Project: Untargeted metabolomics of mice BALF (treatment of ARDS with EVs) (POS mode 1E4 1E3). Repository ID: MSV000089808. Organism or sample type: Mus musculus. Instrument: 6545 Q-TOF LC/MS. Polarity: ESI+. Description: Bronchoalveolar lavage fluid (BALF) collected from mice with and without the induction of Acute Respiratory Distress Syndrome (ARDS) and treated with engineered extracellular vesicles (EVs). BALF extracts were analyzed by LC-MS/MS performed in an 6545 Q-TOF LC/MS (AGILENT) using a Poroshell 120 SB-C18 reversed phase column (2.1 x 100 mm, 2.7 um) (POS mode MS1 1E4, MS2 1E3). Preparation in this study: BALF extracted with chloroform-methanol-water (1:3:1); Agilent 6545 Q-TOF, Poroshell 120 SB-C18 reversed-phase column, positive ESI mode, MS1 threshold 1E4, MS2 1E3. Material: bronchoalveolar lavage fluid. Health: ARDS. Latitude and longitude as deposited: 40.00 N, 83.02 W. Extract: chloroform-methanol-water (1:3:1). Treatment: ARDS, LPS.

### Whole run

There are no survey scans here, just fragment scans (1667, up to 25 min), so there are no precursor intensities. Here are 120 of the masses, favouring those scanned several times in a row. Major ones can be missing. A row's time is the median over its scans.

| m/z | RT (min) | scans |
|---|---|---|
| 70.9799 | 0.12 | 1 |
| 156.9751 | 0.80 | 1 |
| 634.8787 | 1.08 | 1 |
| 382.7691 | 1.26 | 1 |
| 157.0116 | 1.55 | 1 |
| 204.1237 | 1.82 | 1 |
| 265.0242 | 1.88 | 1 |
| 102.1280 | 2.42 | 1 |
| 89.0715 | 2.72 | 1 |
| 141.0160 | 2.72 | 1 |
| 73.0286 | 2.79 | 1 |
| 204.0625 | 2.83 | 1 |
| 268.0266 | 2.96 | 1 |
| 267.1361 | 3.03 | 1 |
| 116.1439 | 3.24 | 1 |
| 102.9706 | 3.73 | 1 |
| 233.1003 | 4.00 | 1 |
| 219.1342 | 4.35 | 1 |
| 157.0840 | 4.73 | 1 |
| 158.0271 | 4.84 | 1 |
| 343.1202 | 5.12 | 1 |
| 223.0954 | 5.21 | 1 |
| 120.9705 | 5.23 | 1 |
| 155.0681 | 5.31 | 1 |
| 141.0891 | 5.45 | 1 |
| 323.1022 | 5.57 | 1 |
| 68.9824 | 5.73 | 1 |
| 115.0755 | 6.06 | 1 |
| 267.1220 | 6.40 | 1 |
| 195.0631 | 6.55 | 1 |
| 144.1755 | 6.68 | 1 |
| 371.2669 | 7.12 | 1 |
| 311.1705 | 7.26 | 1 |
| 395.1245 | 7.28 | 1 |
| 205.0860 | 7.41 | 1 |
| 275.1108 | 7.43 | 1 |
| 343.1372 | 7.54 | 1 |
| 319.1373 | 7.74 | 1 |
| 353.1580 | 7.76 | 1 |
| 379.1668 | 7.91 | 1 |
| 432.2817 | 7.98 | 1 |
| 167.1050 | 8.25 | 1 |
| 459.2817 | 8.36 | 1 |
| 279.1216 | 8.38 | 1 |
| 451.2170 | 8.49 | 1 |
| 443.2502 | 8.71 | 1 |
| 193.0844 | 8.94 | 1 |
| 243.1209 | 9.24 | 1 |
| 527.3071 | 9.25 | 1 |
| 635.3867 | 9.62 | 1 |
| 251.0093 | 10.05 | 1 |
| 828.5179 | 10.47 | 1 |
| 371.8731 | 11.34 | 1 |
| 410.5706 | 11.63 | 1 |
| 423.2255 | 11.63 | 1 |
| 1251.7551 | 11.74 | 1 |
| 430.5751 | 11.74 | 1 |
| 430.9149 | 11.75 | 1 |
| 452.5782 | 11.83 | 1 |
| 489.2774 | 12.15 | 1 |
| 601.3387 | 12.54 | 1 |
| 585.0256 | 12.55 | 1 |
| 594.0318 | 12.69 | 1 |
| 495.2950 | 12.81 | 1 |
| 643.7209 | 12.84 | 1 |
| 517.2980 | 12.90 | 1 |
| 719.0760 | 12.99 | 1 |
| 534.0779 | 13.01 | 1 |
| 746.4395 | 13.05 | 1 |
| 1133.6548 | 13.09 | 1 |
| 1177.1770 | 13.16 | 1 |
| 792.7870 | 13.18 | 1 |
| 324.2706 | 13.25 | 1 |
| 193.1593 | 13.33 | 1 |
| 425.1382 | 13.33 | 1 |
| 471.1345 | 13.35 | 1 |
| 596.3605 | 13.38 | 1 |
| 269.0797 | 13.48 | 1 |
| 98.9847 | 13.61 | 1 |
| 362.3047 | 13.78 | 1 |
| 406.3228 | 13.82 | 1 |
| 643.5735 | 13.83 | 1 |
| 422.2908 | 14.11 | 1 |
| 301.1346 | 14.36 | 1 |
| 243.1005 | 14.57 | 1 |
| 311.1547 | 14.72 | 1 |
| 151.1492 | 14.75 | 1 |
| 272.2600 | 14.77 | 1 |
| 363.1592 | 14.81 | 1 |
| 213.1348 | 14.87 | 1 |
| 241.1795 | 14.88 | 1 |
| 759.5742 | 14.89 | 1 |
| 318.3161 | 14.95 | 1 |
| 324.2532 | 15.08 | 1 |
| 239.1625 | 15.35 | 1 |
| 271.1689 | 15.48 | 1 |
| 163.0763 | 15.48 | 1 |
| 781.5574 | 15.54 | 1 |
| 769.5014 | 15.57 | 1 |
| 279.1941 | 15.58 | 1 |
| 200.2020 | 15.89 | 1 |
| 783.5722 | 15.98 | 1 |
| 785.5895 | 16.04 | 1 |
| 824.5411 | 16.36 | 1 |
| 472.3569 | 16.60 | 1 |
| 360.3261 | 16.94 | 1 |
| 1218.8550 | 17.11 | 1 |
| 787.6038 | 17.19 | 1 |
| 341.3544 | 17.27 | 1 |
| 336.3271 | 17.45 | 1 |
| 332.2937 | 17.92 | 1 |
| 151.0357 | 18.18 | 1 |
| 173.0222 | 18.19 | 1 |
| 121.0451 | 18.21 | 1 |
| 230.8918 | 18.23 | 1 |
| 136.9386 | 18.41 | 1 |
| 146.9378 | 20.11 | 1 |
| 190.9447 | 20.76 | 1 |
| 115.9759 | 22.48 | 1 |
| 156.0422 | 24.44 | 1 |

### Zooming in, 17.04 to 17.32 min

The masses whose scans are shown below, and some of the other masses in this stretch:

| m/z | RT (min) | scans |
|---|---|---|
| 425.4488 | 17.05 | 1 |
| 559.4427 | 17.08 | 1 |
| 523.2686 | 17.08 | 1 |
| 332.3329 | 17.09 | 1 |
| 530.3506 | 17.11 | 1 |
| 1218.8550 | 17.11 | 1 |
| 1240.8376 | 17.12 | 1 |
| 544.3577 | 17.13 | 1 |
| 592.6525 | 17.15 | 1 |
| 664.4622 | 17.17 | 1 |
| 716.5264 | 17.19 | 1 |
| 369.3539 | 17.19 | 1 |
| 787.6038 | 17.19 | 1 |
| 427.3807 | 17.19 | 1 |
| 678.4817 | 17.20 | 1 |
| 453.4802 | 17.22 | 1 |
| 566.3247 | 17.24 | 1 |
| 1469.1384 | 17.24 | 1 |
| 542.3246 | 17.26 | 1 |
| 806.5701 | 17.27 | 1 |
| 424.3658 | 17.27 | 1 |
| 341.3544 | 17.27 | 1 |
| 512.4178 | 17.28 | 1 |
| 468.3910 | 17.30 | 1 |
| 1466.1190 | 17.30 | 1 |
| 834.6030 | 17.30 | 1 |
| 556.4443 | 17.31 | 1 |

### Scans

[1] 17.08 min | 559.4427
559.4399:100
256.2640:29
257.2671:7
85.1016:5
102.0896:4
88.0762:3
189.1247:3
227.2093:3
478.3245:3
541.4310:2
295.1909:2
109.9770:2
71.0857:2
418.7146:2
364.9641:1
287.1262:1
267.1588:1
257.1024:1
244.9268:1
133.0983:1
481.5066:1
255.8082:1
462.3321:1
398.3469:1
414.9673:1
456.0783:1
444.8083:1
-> Unknown.

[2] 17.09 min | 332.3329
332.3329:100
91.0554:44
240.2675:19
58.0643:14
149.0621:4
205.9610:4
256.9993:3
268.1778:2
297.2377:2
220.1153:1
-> Tentatively Benzyl-dimethyl-tetradecylammonium, CCCCCCCCCCCCCC[N+](C)(C)Cc1ccccc1 or a related isomer (C23H42N, [M]+). Class: Benzene and substituted derivatives. This scan alone may not settle the call.
Annotated peaks:
- 58.0643 C3H8N+
- 91.0554 C7H7+
- 332.3329 C23H42N+ (precursor)

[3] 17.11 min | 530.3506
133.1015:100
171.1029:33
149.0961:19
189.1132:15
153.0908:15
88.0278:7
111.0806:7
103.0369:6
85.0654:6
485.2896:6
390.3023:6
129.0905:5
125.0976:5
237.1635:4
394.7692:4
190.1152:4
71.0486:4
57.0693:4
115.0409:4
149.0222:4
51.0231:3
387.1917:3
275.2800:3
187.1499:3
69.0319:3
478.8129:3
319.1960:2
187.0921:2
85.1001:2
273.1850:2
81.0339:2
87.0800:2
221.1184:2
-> Likely formula C31H44O6 ([M+NH4]+, ion C31H48NO6+).
Annotated peaks:
- 85.0654 C5H9O+
- 111.0806 C7H11O+
- 129.0905 C7H13O2+
- 133.1015 C10H13+
- 149.0961 C10H13O+
- 153.0908 C9H13O2+
- 171.1029 C9H15O3+
- 189.1132 C9H17O4+
- 237.1635 C18H21+
- 390.3023 C24H40NO3+ (loss of C7H8O3)
- 485.2896 C29H41O6+ (loss of C2H7N)

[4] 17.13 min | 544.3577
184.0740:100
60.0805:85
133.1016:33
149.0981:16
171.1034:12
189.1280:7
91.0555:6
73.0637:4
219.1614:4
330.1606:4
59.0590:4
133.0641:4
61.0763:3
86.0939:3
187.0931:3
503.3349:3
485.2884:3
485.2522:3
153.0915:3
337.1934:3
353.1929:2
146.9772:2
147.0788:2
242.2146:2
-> Not annotated.

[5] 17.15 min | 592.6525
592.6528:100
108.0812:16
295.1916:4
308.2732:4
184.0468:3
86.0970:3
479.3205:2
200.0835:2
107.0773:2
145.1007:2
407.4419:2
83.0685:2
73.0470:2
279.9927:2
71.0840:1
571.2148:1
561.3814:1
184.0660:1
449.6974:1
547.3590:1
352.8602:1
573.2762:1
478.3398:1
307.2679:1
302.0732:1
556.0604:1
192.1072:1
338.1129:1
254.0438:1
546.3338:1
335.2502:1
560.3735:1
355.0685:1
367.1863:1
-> Unknown.

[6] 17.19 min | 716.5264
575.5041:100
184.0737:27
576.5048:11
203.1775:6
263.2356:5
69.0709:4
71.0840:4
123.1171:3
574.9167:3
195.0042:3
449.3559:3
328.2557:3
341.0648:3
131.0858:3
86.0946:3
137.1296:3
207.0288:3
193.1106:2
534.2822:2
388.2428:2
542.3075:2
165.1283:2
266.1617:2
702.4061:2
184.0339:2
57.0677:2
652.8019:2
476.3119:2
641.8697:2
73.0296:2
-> Ion formula C39H75NO8P+; adduct and structure open. Class: Glycerophospholipids.
Annotated peaks:
- 184.0737 C5H15NO4P+
- 575.5041 C37H67O4+ (loss of C2H8NO4P)

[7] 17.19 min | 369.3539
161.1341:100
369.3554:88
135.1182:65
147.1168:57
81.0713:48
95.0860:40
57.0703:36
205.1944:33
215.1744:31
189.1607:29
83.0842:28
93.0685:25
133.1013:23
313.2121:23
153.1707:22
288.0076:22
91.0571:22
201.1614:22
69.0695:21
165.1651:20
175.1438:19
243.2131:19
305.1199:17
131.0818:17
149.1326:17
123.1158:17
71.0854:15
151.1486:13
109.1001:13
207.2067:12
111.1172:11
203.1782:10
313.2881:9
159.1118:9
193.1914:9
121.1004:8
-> No annotation.

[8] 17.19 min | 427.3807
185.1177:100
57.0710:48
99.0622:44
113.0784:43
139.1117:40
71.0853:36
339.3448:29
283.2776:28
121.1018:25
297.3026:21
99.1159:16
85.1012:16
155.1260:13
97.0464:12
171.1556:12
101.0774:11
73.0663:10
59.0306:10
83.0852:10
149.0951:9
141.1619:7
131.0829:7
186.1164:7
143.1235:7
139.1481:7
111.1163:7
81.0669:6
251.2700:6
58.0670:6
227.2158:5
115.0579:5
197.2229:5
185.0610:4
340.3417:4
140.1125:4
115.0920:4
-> Likely formula C26H50O4 ([M+H]+, ion C26H51O4+). Class: Fatty Acyls.
Annotated peaks:
- 57.0710 C4H9+
- 71.0853 C5H11+
- 83.0852 C6H11+
- 85.1012 C6H13+
- 111.1163 C8H15+
- 121.1018 C9H13+
- 139.1117 C9H15O+
- 139.1481 C10H19+
- 185.1177 C10H17O3+

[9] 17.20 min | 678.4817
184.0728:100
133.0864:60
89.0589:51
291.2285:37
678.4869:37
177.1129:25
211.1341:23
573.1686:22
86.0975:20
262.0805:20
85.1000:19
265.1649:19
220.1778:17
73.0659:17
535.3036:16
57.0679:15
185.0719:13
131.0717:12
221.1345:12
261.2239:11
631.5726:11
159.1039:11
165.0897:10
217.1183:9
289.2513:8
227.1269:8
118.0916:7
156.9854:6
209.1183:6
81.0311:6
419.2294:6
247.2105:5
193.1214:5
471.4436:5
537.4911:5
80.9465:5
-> Not annotated.

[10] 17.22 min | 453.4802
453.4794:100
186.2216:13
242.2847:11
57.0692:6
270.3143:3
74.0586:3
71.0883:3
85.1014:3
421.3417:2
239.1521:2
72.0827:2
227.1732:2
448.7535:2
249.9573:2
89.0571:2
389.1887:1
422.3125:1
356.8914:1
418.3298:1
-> Best ion formula, uncertain: C29H61N2O+.
Chance of each structure for C29H60N2O [M+H]+:
- 1-dodecyl-3-hexadecylurea, CCCCCCCCCCCCCCCCNC(=O)NCCCCCCCCCCCC (0.24)
- octacosylurea, CCCCCCCCCCCCCCCCCCCCCCCCCCCCNC(N)=O (0.13)
- 3-dodecyl-1,1-dioctylurea, CCCCCCCCCCCCNC(=O)N(CCCCCCCC)CCCCCCCC (0.05)
- something else (0.58)
Annotated peaks:
- 57.0692 C4H9+
- 85.1014 C6H13+
- 186.2216 C12H28N+
- 242.2847 C16H36N+
- 453.4794 C29H61N2O+ (precursor)

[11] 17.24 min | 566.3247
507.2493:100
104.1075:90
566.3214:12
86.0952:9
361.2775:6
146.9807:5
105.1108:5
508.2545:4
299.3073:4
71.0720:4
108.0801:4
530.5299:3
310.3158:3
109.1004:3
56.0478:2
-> Probably LPC 20:4, C28H50NO7P, as [M+Na]+.
Annotated peaks:
- 104.1075 C5H14NO+
- 507.2493 C25H41NaO7P+ (loss of C3H9N)
- 566.3214 C28H50NNaO7P+ (precursor)

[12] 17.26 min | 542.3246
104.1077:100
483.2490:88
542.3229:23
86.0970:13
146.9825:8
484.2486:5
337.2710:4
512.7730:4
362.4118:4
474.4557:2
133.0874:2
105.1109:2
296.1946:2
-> Likely formula C26H50NO7P ([M+Na]+, ion C26H50NNaO7P+). Class: Glycerophospholipids.
Annotated peaks:
- 86.0970 C5H12N+
- 104.1077 C5H14NO+
- 146.9825 C2H5NaO4P+
- 337.2710 C19H38NaO3+
- 483.2490 C23H41NaO7P+ (loss of C3H9N)
- 542.3229 C26H50NNaO7P+ (precursor)

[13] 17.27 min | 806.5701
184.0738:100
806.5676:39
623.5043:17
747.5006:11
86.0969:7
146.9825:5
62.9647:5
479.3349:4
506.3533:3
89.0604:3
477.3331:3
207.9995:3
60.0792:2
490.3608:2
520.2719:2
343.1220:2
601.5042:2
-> Likely formula C46H80NO8P ([M+H]+, ion C46H81NO8P+). Class: Glycerophospholipids.
Annotated peaks:
- 86.0969 C5H12N+
- 184.0738 C5H15NO4P+
- 747.5006 C43H72O8P+ (loss of C3H9N)
- 806.5676 C46H81NO8P+ (precursor)

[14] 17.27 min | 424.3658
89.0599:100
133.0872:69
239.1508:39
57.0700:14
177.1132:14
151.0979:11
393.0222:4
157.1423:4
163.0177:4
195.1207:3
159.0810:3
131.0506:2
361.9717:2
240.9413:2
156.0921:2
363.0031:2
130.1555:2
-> Tentatively Laureth-5, CCCCCCCCCCCCOCCOCCOCCOCCOCCO or a related isomer (C22H46O6, [M+NH4]+). Class: Organooxygen compounds. This scan alone may not settle the call.
Annotated peaks:
- 57.0700 C4H9+
- 239.1508 C10H23O6+ (loss of C12H27N)

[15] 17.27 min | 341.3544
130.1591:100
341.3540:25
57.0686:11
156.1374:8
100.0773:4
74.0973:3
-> Likely formula C21H44N2O ([M+H]+, ion C21H45N2O+). Class: Organic carbonic acids and derivatives.
Chance of each structure for C21H44N2O [M+H]+:
- 1,1-dibutyl-3-dodecylurea, CCCCCCCCCCCCNC(=O)N(CCCC)CCCC (0.48)
- something else (0.52)
Annotated peaks:
- 130.1591 C8H20N+
- 341.3540 C21H45N2O+ (precursor)

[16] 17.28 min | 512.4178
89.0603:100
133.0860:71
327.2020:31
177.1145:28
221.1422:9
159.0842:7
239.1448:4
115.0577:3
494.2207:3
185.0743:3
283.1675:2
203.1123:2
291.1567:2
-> Ion formula C26H58NO8+; adduct and structure open. Class: Organooxygen compounds.
Annotated peaks:
- 89.0603 C4H9O2+
- 133.0860 C6H13O3+
- 177.1145 C11H15NO+•
- 327.2020 C14H31O8+ (loss of C12H27N)

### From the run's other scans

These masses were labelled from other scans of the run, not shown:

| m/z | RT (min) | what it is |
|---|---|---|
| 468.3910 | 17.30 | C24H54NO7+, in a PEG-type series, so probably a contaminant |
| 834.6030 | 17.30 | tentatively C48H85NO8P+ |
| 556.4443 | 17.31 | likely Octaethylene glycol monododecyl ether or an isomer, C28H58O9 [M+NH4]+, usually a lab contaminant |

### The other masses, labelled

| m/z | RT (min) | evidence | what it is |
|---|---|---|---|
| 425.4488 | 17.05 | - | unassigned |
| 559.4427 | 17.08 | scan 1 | unassigned |
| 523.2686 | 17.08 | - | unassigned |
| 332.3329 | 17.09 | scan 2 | tentatively Benzyl-dimethyl-tetradecylammonium or an isomer, C23H42N [M]+, usually a lab contaminant |
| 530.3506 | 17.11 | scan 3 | probably C31H44O6 [M+NH4]+ |
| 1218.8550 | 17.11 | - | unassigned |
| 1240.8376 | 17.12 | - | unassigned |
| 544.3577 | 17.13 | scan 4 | unassigned |
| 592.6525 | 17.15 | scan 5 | unassigned |
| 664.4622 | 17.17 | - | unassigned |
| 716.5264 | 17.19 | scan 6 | C39H75NO8P+ |
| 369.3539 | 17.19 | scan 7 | unassigned |
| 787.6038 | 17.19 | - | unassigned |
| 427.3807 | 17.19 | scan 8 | probably C26H50O4 [M+H]+ |
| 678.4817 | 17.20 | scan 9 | unassigned |
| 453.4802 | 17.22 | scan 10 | tentatively C29H61N2O+ |
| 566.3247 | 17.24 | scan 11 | likely LPC 20:4, C28H50NO7P [M+Na]+ |
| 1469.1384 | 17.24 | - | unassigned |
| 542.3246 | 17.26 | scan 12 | probably C26H50NO7P [M+Na]+ |
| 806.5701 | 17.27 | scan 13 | probably C46H80NO8P [M+H]+ |
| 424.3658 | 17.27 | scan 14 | tentatively Laureth-5 or an isomer, C22H46O6 [M+NH4]+, usually a lab contaminant |
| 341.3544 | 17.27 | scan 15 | probably C21H44N2O [M+H]+ |
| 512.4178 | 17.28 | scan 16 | C26H58NO8+, in a PEG-type series, so probably a contaminant |
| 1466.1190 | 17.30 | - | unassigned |